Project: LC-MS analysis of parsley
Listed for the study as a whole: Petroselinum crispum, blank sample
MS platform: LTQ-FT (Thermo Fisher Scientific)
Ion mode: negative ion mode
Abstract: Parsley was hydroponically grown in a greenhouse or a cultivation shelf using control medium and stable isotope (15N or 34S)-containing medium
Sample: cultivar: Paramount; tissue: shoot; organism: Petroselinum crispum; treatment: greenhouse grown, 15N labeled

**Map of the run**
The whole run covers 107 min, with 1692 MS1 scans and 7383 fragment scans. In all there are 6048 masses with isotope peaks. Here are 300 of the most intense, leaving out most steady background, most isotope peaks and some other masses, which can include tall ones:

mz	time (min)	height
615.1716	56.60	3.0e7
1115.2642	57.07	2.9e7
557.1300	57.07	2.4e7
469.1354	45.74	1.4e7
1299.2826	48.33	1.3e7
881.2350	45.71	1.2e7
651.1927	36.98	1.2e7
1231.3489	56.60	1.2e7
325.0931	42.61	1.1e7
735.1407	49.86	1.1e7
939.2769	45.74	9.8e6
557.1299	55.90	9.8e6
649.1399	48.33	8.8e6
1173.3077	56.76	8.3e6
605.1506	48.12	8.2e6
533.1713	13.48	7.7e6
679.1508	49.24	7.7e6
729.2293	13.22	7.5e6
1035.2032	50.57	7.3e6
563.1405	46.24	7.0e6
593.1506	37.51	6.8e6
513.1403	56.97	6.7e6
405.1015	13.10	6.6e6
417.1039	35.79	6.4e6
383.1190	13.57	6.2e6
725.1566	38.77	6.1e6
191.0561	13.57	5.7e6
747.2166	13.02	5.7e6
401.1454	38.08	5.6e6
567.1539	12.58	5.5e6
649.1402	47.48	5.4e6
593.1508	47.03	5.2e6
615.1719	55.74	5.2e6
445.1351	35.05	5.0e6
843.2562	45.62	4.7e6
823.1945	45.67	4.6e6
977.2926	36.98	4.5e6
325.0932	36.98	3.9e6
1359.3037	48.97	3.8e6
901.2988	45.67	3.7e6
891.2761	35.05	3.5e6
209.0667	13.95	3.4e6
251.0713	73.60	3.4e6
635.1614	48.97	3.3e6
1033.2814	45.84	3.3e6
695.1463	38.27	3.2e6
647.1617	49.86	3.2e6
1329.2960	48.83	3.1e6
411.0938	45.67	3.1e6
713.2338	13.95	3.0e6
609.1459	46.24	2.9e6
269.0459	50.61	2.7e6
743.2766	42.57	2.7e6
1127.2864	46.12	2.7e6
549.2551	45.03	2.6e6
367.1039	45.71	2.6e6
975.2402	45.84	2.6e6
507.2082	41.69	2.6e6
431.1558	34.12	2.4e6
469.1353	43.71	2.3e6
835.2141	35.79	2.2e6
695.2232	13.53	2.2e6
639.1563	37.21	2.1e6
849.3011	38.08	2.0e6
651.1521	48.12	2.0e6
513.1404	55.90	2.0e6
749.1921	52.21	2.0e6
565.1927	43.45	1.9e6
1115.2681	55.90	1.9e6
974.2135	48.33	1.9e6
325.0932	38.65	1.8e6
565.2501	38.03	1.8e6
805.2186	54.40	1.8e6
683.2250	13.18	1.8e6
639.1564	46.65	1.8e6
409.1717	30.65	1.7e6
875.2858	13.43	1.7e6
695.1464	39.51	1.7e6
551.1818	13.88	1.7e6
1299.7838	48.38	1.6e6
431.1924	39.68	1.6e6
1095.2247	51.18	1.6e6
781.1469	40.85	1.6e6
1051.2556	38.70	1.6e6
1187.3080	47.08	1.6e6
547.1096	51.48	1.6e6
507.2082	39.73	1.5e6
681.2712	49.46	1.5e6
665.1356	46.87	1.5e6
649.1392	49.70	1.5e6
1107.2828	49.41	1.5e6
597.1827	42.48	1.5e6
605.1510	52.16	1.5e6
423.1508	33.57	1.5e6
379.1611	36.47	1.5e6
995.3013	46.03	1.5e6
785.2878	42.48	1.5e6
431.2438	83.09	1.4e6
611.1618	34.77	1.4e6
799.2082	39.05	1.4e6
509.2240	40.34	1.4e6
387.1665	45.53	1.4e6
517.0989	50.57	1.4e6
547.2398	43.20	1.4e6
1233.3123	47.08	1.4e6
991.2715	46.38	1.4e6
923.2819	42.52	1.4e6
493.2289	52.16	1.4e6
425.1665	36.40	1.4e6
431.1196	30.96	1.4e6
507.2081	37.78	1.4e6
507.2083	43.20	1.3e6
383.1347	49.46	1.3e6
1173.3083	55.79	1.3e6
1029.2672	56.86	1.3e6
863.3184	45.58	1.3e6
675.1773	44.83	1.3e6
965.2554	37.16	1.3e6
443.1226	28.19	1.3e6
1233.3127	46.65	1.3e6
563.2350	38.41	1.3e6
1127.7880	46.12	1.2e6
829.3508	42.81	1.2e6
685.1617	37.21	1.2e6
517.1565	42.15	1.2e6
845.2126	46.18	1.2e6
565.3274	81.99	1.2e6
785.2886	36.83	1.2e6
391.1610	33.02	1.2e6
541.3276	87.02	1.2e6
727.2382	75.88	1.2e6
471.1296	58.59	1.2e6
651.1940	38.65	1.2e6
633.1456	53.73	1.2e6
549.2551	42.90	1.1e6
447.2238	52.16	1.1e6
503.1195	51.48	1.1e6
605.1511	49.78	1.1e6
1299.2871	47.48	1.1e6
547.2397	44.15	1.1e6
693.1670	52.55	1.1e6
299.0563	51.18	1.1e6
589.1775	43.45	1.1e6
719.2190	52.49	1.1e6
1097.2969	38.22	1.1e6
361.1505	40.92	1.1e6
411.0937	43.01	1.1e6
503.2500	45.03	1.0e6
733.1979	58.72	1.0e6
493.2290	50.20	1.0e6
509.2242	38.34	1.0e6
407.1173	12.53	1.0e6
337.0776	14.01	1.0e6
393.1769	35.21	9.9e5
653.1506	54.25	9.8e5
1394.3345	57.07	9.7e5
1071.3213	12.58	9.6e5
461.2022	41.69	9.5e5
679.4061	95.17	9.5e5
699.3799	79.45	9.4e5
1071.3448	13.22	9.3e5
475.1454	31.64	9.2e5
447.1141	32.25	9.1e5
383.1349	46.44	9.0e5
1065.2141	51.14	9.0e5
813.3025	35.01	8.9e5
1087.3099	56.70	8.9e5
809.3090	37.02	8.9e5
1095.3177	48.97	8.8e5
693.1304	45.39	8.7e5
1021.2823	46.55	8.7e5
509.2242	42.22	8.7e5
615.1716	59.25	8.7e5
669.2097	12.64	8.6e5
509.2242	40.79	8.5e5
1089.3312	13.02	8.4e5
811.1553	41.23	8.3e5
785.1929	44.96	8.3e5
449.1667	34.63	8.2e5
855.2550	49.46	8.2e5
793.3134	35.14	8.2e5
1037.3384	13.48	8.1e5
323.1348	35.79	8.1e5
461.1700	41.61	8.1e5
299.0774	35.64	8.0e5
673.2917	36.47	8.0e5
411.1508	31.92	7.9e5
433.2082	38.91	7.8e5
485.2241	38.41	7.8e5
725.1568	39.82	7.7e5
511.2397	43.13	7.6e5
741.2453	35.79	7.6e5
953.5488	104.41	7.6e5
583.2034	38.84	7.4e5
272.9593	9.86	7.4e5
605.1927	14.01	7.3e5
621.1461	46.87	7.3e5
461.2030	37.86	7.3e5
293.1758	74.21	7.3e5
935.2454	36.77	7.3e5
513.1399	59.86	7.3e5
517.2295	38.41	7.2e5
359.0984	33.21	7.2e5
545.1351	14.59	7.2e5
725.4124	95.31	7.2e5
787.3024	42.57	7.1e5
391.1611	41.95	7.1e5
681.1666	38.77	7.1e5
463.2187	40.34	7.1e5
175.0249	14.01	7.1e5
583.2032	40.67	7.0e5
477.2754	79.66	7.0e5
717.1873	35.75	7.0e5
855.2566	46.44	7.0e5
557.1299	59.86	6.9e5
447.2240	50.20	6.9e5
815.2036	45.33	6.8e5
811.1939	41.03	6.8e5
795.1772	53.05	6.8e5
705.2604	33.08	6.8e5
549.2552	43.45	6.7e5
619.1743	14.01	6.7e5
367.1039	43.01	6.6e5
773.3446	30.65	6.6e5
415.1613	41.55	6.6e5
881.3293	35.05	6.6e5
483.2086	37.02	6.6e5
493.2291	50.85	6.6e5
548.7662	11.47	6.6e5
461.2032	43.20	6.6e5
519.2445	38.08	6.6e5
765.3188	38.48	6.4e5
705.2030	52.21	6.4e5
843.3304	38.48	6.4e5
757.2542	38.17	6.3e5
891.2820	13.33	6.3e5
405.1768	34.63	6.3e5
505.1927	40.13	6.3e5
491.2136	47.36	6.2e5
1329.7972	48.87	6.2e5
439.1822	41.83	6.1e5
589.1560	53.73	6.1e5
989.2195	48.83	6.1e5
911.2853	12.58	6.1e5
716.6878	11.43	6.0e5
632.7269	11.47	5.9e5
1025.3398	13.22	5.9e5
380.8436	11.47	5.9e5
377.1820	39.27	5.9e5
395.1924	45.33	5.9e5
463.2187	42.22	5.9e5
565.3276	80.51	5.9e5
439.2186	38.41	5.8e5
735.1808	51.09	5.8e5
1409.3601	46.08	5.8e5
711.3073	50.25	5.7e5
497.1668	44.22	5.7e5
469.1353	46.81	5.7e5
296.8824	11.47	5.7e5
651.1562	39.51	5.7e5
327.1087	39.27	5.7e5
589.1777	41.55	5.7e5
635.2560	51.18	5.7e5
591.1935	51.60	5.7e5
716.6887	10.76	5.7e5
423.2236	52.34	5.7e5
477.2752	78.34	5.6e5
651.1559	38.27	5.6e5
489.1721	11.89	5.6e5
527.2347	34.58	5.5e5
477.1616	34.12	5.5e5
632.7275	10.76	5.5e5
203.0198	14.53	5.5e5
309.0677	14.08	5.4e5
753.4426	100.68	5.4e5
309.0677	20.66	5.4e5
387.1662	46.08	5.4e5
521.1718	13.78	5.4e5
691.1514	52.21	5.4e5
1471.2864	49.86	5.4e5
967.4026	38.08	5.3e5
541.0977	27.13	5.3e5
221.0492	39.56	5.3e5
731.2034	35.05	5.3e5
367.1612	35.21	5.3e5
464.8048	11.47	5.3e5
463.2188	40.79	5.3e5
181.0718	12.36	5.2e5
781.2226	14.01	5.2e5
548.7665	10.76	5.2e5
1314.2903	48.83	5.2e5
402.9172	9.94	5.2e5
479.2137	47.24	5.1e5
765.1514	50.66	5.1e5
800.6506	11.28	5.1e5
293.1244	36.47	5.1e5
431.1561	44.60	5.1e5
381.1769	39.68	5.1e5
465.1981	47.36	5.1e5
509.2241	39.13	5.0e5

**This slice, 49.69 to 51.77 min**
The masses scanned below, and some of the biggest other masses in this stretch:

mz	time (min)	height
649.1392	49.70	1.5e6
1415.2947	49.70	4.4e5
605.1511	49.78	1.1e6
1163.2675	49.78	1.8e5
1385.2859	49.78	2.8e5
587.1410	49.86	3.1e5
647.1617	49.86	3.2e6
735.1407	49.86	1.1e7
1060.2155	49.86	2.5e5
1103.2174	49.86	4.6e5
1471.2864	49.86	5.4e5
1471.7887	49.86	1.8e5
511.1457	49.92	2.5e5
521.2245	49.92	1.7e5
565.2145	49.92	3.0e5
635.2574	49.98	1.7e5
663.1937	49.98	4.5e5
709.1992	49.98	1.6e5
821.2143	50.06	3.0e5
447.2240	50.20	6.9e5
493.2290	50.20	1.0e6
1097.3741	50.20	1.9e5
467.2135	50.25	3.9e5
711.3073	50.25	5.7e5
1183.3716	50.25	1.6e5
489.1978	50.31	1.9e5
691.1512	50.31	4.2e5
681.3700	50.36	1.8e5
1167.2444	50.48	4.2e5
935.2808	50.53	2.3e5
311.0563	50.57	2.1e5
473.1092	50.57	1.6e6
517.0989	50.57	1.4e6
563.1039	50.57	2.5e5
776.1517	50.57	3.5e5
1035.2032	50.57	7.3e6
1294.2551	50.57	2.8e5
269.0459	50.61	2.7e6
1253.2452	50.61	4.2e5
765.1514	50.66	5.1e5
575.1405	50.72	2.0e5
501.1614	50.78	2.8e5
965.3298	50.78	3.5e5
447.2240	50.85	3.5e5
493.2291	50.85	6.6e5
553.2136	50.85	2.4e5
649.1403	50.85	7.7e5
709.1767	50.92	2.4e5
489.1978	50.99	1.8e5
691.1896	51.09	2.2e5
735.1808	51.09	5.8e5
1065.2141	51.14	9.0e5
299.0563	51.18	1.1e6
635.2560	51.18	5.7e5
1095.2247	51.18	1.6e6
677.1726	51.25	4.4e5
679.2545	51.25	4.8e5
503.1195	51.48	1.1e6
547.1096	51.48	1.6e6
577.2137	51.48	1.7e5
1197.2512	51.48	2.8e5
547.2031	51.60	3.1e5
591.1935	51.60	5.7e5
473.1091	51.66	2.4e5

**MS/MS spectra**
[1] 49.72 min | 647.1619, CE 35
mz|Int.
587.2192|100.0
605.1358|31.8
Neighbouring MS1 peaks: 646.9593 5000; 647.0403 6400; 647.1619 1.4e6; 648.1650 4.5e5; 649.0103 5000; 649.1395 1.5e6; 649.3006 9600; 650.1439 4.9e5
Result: Composition C30H31O16-; not identified further. A better scan would help confirm this. Some main peaks are unassigned, so the spectrum may be mixed.

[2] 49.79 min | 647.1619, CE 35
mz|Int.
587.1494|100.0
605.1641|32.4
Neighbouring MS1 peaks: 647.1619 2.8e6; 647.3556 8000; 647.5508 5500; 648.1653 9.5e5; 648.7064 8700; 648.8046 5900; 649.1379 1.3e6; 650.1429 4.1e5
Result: Composition C30H31O16-; not identified further. A better scan would help confirm this. Some main peaks are unassigned, so the spectrum may be mixed.

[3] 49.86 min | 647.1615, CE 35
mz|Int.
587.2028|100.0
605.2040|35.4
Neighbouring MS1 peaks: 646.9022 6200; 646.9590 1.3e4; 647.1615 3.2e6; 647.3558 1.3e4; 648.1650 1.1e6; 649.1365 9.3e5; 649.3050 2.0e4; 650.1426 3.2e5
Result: Composition C30H31O16-; not identified further. A better scan would help confirm this. Some main peaks are unassigned, so the spectrum may be mixed.

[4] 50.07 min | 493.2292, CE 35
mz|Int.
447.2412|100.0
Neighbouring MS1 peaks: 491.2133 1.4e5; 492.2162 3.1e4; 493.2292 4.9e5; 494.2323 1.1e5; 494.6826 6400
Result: Best ion formula, uncertain: C22H37O12-. A better scan would help confirm this. Some main peaks are unassigned, so the spectrum may be mixed.

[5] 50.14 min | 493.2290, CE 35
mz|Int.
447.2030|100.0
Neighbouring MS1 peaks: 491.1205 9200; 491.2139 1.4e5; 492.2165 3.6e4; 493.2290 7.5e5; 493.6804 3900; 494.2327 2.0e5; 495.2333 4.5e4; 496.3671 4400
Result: Best ion formula, uncertain: C22H37O12-. A better scan would help confirm this. Some main peaks are unassigned, so the spectrum may be mixed.

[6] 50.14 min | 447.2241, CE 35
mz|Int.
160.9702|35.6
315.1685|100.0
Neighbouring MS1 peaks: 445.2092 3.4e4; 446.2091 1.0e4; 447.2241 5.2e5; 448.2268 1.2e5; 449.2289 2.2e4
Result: Best ion formula, uncertain: C21H35O10-. Another ion of the same compound would help confirm this.

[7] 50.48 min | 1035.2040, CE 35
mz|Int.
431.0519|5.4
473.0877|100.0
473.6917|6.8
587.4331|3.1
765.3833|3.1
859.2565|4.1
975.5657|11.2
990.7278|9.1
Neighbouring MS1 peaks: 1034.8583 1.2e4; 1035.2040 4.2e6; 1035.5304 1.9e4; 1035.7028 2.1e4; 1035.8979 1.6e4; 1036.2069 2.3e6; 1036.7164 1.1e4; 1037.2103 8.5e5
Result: Best ion formula, uncertain: C48H43O26-.
Annotated peaks:
473.0877: C26H17O9-

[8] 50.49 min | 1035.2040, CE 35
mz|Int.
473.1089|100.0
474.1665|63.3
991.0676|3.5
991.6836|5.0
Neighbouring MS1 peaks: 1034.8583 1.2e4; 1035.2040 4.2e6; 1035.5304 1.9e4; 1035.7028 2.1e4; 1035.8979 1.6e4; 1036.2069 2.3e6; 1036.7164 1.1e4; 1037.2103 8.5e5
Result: Best ion formula, uncertain: C48H43O26-.
Annotated peaks:
474.1665: C28H26O7-•
473.1089: C23H21O11-

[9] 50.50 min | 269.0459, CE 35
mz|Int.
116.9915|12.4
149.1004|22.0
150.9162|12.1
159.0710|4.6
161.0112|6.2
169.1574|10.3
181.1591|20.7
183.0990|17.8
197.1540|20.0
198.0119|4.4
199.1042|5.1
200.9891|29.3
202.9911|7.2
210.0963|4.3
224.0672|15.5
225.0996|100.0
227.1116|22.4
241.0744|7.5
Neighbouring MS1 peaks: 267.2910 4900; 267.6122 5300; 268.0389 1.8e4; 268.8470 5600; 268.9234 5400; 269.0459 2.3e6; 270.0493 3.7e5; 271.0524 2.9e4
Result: Best ion formula, uncertain: C15H9O5-. A better scan would help confirm this.

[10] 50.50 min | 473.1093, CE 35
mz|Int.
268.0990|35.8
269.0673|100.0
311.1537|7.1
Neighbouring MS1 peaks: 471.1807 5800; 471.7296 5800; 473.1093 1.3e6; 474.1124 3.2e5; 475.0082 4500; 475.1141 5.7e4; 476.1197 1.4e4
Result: Comes out with scan 8, whose fragments include this mass, so it may be a piece formed before the scan. Going by this scan only: Best ion formula, uncertain: C23H21O11-. May be an in-source fragment.
Annotated peaks:
269.0673: C12H13O7-

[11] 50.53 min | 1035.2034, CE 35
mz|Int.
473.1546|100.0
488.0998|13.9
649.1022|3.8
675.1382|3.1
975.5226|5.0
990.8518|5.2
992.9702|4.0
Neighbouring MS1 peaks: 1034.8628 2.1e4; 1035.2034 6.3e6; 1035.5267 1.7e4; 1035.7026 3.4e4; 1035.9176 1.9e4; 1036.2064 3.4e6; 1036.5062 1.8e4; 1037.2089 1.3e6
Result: Best ion formula, uncertain: C48H43O26-.
Annotated peaks:
488.0998: C16H24O17-•
473.1546: C35H21O2-

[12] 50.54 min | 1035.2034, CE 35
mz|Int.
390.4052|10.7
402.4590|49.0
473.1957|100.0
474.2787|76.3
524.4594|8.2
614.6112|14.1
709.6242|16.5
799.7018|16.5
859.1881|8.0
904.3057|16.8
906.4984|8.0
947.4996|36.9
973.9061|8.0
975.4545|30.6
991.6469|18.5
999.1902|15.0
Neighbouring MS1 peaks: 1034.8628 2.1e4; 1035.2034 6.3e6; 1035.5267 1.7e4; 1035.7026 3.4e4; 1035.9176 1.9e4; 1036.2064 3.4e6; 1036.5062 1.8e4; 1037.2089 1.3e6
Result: Best ion formula, uncertain: C48H43O26-. Some main peaks are unassigned, so the spectrum may be mixed.

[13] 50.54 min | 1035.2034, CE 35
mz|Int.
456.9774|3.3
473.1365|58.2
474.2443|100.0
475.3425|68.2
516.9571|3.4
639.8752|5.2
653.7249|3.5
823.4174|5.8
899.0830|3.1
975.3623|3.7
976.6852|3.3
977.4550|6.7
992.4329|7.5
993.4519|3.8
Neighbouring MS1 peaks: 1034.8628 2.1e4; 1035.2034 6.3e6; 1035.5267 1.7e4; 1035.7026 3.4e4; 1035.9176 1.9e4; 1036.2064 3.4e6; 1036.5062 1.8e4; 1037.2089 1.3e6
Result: Best ion formula, uncertain: C48H43O26-. A better scan would help confirm this.

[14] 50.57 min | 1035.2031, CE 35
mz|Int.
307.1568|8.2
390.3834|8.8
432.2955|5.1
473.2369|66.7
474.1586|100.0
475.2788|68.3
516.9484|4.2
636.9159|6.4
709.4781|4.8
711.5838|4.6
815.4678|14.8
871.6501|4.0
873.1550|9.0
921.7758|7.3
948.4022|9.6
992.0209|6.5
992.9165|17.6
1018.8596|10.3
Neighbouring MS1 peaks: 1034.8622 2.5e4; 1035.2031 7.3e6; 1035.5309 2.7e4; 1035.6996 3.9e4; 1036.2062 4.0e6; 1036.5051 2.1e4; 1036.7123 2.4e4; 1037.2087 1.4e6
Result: Best ion formula, uncertain: C48H43O26-.

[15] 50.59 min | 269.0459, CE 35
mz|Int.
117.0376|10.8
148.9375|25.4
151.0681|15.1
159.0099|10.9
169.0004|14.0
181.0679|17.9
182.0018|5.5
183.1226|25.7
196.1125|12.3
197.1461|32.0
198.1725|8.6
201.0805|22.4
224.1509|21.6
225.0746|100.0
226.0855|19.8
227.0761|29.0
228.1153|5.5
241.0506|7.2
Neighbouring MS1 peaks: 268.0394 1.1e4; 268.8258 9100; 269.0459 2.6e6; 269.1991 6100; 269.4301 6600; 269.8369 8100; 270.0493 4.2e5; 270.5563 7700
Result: Best ion formula, uncertain: C15H9O5-. A better scan would help confirm this.

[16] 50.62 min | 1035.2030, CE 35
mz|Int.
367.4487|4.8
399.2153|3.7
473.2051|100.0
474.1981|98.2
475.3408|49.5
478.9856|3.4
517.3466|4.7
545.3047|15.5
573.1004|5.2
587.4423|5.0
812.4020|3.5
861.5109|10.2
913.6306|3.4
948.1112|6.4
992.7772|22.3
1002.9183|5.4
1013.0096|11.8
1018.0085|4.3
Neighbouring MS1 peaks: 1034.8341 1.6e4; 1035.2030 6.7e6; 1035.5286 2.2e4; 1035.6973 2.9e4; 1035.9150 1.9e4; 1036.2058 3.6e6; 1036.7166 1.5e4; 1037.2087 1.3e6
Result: Best ion formula, uncertain: C48H43O26-.

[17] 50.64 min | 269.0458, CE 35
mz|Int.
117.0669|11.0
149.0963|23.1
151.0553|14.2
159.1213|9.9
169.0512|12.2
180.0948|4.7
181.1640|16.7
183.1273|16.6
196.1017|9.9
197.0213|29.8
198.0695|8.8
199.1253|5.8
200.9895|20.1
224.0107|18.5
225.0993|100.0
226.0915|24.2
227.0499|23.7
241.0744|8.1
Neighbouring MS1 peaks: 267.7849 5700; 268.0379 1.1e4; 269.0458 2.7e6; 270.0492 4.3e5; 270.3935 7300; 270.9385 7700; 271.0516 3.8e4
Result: Best ion formula, uncertain: C15H9O5-.

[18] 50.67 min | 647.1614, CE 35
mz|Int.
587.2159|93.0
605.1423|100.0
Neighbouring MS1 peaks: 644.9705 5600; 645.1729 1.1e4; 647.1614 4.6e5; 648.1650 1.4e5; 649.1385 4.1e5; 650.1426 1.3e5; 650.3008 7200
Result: Best ion formula, uncertain: C30H31O16-. A better scan would help confirm this. Some main peaks are unassigned, so the spectrum may be mixed.

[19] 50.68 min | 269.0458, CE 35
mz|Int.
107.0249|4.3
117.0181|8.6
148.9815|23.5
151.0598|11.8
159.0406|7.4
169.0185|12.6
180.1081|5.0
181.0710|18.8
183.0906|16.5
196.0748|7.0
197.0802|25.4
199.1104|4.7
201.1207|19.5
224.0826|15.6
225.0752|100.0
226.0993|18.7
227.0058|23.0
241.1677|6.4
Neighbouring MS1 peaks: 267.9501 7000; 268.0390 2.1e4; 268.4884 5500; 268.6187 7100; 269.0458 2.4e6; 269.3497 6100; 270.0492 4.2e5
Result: Best ion formula, uncertain: C15H9O5-. A better scan would help confirm this.

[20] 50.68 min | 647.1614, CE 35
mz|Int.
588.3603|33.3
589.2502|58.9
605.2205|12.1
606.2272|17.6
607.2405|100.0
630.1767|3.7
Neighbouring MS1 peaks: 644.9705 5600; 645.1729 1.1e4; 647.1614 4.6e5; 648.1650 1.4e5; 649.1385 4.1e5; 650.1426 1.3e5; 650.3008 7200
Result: Best ion formula, uncertain: C30H31O16-. A better scan would help confirm this. Some main peaks are unassigned, so the spectrum may be mixed.

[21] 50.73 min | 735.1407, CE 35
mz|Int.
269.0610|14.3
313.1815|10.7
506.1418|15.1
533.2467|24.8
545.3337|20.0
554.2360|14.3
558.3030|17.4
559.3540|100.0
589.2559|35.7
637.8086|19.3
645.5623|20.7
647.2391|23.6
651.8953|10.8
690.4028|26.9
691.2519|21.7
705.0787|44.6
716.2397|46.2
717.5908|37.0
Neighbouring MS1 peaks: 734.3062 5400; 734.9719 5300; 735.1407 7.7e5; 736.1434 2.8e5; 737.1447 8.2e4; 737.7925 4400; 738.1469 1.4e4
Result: Best ion formula, uncertain: C32H31O20-. Some main peaks are unassigned, so the spectrum may be mixed.

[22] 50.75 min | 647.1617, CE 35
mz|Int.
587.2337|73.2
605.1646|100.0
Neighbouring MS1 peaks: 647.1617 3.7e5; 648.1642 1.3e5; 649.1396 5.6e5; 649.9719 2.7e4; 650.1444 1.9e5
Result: Best ion formula, uncertain: C30H31O16-. A better scan would help confirm this. Some main peaks are unassigned, so the spectrum may be mixed.

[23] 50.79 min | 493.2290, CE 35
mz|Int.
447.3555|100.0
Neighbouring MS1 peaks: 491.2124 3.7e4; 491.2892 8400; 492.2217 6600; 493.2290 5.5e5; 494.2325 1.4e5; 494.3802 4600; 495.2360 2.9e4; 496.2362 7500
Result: Best ion formula, uncertain: C22H37O12-. Another ion of the same compound would help confirm this. Some main peaks are unassigned, so the spectrum may be mixed.

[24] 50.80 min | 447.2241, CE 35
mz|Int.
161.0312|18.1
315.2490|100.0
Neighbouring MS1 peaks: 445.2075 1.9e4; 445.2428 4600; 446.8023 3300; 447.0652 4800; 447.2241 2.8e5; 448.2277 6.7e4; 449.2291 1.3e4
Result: Best ion formula, uncertain: C21H35O10-. A better scan would help confirm this. Some main peaks are unassigned, so the spectrum may be mixed.

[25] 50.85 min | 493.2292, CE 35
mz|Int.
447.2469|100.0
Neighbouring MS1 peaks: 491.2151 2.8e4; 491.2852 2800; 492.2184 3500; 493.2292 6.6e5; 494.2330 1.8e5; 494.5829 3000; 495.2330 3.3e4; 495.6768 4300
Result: Best ion formula, uncertain: C22H37O12-. Another ion of the same compound would help confirm this. Some main peaks are unassigned, so the spectrum may be mixed.

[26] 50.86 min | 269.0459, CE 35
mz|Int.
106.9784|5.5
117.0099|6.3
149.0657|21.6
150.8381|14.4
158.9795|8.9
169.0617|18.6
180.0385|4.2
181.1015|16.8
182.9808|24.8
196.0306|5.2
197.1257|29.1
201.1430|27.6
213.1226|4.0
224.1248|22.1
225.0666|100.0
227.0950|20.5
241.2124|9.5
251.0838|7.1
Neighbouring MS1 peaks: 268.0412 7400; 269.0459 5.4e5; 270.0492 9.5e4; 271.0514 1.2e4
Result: Best ion formula, uncertain: C15H9O5-. A better scan would help confirm this.

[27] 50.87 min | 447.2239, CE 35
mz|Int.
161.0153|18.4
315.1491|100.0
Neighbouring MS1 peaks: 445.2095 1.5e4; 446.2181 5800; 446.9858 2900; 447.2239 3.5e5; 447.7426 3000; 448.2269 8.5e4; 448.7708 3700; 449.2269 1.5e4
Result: Best ion formula, uncertain: C21H35O10-. A better scan would help confirm this. Some main peaks are unassigned, so the spectrum may be mixed.

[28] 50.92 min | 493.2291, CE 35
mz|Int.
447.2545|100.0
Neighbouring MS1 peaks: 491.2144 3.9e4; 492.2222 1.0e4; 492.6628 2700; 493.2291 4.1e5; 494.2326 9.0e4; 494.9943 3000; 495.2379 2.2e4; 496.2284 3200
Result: Best ion formula, uncertain: C22H37O12-. Another ion of the same compound would help confirm this. Some main peaks are unassigned, so the spectrum may be mixed.

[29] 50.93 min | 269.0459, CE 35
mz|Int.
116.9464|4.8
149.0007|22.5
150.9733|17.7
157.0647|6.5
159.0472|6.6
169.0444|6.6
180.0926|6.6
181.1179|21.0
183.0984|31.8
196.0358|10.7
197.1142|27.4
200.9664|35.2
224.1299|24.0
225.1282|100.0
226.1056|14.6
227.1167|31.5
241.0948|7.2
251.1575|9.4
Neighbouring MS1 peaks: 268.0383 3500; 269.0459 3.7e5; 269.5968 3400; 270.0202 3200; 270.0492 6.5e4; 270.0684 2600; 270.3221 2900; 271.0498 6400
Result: Best ion formula, uncertain: C15H9O5-. A better scan would help confirm this.

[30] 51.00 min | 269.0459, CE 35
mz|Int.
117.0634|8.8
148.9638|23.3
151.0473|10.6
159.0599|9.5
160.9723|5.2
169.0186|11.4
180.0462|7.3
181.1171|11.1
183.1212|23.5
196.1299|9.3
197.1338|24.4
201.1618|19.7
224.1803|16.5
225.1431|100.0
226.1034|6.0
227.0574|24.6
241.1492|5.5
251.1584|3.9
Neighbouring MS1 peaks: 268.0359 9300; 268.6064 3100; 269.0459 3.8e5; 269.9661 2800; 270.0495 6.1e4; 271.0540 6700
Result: Best ion formula, uncertain: C15H9O5-. A better scan would help confirm this.

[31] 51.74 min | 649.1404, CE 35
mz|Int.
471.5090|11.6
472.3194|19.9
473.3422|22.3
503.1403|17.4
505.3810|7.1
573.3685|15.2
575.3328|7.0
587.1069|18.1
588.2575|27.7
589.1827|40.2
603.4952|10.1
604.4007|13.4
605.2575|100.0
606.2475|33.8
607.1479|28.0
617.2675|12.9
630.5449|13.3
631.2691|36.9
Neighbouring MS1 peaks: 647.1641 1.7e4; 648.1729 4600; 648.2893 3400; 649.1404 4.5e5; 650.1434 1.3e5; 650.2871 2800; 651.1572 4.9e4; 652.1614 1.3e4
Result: Best ion formula, uncertain: C29H29O17-. Some main peaks are unassigned, so the spectrum may be mixed.

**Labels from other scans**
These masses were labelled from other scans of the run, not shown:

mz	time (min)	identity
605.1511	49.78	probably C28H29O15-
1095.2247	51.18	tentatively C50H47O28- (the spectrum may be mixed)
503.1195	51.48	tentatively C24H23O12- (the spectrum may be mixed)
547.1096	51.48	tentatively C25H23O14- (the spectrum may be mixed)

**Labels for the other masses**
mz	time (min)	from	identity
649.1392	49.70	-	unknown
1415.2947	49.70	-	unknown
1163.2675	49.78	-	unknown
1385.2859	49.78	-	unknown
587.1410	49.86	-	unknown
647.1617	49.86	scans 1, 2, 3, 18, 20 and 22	probably C30H31O16- (the spectrum may be mixed)
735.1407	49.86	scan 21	tentatively C32H31O20- (the spectrum may be mixed)
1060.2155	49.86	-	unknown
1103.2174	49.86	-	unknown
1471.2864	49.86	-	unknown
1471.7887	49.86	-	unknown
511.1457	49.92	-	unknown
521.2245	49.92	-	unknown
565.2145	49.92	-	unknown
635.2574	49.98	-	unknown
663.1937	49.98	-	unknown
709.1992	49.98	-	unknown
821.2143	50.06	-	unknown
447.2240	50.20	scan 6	tentatively C21H35O10-
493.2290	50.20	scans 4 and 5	tentatively C22H37O12- (the spectrum may be mixed)
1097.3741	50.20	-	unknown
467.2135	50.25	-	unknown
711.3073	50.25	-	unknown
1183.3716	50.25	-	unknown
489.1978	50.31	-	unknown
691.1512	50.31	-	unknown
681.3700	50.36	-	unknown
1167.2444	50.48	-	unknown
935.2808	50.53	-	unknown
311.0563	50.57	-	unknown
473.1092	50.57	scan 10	tentatively C23H21O11-
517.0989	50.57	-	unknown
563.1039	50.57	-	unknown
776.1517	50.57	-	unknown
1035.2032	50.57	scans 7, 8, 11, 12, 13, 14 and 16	tentatively C48H43O26-
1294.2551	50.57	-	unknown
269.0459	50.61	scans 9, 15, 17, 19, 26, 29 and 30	tentatively C15H9O5-
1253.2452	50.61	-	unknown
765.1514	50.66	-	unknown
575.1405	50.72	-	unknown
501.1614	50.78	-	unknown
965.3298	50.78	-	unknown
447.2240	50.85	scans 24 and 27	tentatively C21H35O10- (the spectrum may be mixed)
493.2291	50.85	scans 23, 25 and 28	tentatively C22H37O12- (the spectrum may be mixed)
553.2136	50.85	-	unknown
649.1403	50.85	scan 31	tentatively C29H29O17- (the spectrum may be mixed)
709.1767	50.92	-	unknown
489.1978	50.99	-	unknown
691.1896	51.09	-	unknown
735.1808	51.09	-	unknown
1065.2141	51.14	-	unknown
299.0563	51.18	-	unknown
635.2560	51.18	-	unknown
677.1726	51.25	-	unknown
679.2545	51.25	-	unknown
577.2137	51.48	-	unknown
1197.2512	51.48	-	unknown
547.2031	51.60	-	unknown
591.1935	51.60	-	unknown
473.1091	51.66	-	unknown